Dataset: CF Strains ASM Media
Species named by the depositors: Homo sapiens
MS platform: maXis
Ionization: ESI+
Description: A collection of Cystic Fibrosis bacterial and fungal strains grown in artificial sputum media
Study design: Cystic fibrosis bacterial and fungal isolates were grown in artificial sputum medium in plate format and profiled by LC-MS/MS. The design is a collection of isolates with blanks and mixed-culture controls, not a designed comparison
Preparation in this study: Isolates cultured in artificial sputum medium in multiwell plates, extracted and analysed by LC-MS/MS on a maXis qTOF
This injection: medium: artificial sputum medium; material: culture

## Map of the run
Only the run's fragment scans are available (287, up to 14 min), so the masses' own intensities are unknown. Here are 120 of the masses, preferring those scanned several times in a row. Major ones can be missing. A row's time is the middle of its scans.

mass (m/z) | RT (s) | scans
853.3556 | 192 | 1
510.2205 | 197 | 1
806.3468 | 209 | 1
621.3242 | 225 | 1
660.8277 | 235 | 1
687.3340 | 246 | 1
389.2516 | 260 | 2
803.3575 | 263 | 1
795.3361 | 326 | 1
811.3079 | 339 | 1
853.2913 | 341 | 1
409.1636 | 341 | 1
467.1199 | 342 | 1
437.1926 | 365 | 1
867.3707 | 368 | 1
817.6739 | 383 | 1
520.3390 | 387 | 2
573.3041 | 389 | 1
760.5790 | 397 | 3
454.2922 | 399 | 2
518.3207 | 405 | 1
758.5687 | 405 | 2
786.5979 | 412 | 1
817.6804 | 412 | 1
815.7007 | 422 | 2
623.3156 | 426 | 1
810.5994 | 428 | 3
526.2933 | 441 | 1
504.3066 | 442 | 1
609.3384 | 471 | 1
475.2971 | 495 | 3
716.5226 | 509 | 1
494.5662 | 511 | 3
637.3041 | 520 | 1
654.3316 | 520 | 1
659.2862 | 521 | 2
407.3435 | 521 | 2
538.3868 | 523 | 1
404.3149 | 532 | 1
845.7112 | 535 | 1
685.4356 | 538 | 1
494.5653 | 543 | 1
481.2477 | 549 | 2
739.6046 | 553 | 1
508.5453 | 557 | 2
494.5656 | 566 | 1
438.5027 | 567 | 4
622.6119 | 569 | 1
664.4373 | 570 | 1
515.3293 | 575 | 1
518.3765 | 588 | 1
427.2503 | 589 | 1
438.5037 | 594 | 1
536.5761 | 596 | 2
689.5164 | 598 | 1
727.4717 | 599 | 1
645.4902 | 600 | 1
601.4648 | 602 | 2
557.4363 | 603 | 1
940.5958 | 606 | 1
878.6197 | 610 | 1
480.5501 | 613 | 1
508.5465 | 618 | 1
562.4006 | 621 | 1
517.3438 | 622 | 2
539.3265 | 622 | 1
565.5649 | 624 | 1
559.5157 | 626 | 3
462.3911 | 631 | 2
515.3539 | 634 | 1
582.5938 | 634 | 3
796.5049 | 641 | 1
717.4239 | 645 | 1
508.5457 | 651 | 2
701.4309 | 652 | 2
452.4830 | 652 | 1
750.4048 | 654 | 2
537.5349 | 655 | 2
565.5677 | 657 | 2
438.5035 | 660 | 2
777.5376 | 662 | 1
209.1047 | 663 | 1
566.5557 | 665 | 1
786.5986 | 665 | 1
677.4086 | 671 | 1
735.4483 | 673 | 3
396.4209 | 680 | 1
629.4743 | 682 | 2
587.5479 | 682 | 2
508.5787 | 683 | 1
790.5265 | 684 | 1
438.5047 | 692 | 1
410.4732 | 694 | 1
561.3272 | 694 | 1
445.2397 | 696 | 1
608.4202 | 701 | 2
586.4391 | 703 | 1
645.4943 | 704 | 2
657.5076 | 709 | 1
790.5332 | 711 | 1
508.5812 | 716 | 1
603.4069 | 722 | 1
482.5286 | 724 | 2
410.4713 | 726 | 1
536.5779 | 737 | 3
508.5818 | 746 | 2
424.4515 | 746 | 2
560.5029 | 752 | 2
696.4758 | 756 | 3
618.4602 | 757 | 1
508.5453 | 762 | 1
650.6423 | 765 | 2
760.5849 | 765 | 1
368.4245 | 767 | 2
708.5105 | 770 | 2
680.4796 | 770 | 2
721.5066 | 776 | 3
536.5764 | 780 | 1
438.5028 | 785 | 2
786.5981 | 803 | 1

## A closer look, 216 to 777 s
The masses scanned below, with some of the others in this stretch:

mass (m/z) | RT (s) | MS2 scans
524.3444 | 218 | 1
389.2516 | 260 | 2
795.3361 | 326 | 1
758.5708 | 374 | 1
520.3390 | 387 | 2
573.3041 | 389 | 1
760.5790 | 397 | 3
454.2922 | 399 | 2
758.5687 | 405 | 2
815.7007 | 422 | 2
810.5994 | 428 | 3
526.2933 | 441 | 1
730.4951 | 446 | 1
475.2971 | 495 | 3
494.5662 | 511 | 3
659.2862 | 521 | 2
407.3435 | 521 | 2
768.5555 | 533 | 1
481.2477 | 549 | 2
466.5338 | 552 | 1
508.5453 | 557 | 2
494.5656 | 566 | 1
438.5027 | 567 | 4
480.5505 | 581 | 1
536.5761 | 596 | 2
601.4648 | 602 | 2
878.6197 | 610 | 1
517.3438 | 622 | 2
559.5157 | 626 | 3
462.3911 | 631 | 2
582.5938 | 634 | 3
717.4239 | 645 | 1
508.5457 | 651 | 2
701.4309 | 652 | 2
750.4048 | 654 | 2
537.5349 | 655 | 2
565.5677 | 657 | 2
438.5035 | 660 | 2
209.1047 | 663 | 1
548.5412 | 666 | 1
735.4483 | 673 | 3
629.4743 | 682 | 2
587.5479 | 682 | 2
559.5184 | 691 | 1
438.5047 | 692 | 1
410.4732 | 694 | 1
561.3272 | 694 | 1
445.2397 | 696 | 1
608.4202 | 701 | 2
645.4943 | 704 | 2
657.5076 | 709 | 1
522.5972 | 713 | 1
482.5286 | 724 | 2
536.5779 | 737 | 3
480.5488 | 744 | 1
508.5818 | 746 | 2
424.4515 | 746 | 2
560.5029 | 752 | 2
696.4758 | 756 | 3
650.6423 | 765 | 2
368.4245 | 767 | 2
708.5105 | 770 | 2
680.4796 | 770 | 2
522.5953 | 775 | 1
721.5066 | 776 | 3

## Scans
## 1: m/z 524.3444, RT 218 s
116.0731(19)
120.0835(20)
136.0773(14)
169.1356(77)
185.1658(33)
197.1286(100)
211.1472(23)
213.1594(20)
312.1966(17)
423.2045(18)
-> Best ion formula, uncertain: C26H46N5O6+.

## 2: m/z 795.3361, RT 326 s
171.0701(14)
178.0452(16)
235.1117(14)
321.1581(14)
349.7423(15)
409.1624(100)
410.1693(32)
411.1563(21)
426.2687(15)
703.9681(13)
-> Best ion formula, uncertain: C44H52NaO12+. Another ion of the same compound would help confirm this. (p = 0.67).
Peak formulas, by exact mass: 235.1117 = C17H15O+

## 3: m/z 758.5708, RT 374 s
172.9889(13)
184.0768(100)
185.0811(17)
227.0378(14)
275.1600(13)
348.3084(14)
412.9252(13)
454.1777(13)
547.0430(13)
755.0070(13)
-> Ion C42H81NO8P+, likely [M+H]+ of C42H80NO8P; structure open.

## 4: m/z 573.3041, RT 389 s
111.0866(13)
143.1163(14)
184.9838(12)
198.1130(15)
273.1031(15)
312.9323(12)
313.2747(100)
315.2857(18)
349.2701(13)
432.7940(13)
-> Tentatively the lipid LPI 16:0 (C25H49O12P, [M+H]+).

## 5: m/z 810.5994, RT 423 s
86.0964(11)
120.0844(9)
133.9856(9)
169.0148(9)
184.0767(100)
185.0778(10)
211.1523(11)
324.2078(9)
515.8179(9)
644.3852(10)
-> Likely the lipid PC 38:4 (C46H84NO8P, [M+H]+). (p = 0.81).
Peak formulas, by exact mass: 184.0767 = C12H10NO+; 86.0964 = C5H12N+

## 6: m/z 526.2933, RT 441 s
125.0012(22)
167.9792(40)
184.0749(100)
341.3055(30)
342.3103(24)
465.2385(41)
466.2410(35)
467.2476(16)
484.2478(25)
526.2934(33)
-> Precursor loses C3H6 to 484.2478.

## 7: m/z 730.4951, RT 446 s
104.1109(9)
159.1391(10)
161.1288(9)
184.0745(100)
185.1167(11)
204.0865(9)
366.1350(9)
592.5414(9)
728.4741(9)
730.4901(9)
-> Low-mass fragments fit 159.1391 C9H19O2+.

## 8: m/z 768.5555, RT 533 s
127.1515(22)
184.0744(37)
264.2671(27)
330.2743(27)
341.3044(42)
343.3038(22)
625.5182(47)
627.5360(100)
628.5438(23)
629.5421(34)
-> Best ion formula, uncertain: C43H79NO8P+. (p = 0.88).
Peak formulas, by exact mass: 628.5438 = C37H75NO4P+; 627.5360 = C41H71O4+; 341.3044 = C21H41O3+; 264.2671 = C18H34N+

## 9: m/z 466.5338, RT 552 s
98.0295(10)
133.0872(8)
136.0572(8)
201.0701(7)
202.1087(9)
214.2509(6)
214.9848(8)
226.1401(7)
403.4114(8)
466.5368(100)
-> Best ion formula, uncertain: C32H68N+.

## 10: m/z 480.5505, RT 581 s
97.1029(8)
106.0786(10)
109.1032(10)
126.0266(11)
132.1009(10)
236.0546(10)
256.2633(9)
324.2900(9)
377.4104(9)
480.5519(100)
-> Best ion formula, uncertain: C33H70N+.

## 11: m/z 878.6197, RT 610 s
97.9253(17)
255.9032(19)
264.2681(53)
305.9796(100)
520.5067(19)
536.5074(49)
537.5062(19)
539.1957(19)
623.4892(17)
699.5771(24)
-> Best ion formula, uncertain: C46H88NO14+. This scan alone may not settle the call.

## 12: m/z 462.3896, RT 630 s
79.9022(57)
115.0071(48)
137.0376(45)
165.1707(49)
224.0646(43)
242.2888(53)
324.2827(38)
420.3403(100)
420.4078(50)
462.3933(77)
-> Best ion formula, uncertain: C27H53NNaO3+. Another ion of the same compound would help confirm this. Much of the strong signal is not assigned to this ion.

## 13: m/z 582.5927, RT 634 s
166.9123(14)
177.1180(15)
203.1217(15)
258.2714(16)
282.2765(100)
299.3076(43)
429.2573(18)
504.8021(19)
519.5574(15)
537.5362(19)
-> Best ion formula, uncertain: C36H76N3O2+. Another ion of the same compound would help confirm this.

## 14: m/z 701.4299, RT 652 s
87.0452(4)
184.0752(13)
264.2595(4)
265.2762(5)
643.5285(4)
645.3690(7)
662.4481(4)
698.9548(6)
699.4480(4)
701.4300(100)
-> Precursor loses C4H8 to 645.3690. Low-mass fragments fit 87.0452 C4H7O2+.

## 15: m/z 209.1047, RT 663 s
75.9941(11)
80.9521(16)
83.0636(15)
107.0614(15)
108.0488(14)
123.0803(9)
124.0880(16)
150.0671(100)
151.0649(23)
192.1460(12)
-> Best ion formula, uncertain: C9H13N4O2+. (p = 0.62).
Peak formulas, by exact mass: 150.0671 = C7H8N3O+ (C2H5NO lost); 107.0614 = C6H7N2+

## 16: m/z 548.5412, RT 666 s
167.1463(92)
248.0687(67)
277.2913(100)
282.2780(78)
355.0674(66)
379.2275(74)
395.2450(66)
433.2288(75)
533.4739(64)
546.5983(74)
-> Tentatively the lipid Cer 36:1;O2 (C36H71NO3, [M+H-H2O]+). Much of the strong signal is not assigned to this ion.

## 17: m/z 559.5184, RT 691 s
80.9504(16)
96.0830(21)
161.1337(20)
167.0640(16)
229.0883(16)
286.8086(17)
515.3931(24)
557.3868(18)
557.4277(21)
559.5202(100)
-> Best ion formula, uncertain: C34H68N2NaO2+. Another ion of the same compound would help confirm this. Much of the strong signal is not assigned to this ion.

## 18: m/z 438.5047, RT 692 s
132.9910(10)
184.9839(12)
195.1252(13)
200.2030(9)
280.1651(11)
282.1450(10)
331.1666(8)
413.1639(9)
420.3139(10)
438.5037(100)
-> Best ion formula, uncertain: C30H64N+. This scan alone may not settle the call.

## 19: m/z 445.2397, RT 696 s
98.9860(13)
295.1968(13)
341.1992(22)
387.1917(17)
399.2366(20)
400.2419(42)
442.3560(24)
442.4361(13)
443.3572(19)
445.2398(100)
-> Precursor loses CH2O2 to 399.2366.

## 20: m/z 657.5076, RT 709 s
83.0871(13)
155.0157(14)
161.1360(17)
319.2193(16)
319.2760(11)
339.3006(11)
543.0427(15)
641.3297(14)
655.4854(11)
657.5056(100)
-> Best ion formula, uncertain: C39H70NaO6+. This scan alone may not settle the call.

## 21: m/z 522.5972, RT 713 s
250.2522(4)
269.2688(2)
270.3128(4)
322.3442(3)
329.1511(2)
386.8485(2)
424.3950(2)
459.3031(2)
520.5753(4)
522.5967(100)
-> Best ion formula, uncertain: C36H76N+.

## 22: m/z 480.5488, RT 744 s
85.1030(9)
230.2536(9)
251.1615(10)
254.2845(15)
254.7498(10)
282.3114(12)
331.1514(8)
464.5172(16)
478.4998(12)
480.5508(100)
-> Best ion formula, uncertain: C33H70N+. This scan alone may not settle the call.

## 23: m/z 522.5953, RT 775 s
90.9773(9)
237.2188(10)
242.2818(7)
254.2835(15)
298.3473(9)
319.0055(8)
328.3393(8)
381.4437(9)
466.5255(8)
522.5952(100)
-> Best ion formula, uncertain: C36H76N+.

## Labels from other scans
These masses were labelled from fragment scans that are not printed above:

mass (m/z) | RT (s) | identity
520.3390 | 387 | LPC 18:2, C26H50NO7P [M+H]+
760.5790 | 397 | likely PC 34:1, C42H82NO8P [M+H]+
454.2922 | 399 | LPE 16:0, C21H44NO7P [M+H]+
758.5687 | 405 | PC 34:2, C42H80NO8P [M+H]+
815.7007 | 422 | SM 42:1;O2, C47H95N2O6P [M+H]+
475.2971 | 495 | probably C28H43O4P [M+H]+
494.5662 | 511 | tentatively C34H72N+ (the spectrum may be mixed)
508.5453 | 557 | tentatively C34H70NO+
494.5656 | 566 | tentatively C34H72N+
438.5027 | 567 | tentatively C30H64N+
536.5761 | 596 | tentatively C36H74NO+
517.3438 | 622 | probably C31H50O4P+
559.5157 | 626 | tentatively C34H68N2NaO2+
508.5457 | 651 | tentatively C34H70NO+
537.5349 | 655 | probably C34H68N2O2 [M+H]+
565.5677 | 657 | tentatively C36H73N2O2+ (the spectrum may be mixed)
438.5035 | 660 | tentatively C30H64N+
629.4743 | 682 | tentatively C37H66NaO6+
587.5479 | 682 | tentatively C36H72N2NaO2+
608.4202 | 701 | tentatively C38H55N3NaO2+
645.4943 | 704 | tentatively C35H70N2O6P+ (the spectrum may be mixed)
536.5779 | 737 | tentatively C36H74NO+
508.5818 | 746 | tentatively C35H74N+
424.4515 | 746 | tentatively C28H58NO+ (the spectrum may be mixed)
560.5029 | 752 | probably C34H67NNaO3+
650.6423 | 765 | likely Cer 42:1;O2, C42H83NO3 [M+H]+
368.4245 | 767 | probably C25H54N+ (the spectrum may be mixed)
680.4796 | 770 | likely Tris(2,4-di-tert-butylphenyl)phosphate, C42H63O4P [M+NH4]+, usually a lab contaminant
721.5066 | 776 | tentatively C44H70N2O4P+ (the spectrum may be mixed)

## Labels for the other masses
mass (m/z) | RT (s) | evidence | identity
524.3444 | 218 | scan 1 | tentatively C26H46N5O6+
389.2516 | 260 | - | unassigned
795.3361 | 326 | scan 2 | tentatively C44H52NaO12+
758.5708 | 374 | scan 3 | probably C42H80NO8P [M+H]+
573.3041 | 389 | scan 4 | tentatively LPI 16:0, C25H49O12P [M+H]+
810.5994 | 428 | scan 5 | likely PC 38:4, C46H84NO8P [M+H]+
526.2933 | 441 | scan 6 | unassigned
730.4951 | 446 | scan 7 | unassigned
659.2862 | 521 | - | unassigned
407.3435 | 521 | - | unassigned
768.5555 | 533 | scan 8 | tentatively C43H79NO8P+
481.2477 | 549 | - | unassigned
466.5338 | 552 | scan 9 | tentatively C32H68N+
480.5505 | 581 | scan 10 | tentatively C33H70N+
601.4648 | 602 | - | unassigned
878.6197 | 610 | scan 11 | tentatively C46H88NO14+
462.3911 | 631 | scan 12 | tentatively C27H53NNaO3+ (the spectrum may be mixed)
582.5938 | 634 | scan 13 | tentatively C36H76N3O2+
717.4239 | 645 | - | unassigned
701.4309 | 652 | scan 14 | unassigned
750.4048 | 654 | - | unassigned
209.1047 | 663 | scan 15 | tentatively C9H13N4O2+
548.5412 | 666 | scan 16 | tentatively Cer 36:1;O2, C36H71NO3 [M+H-H2O]+ (the spectrum may be mixed)
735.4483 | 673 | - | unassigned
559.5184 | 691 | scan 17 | tentatively C34H68N2NaO2+ (the spectrum may be mixed)
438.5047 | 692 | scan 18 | tentatively C30H64N+
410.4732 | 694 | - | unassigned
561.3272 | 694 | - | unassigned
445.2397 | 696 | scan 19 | unassigned
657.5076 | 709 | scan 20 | tentatively C39H70NaO6+
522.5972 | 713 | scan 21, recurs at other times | tentatively C36H76N+ (perhaps background, or a peak's tail)
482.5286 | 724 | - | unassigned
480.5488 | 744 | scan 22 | tentatively C33H70N+
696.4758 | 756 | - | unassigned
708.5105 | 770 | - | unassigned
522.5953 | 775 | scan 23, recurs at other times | tentatively C36H76N+ (perhaps background, or a peak's tail)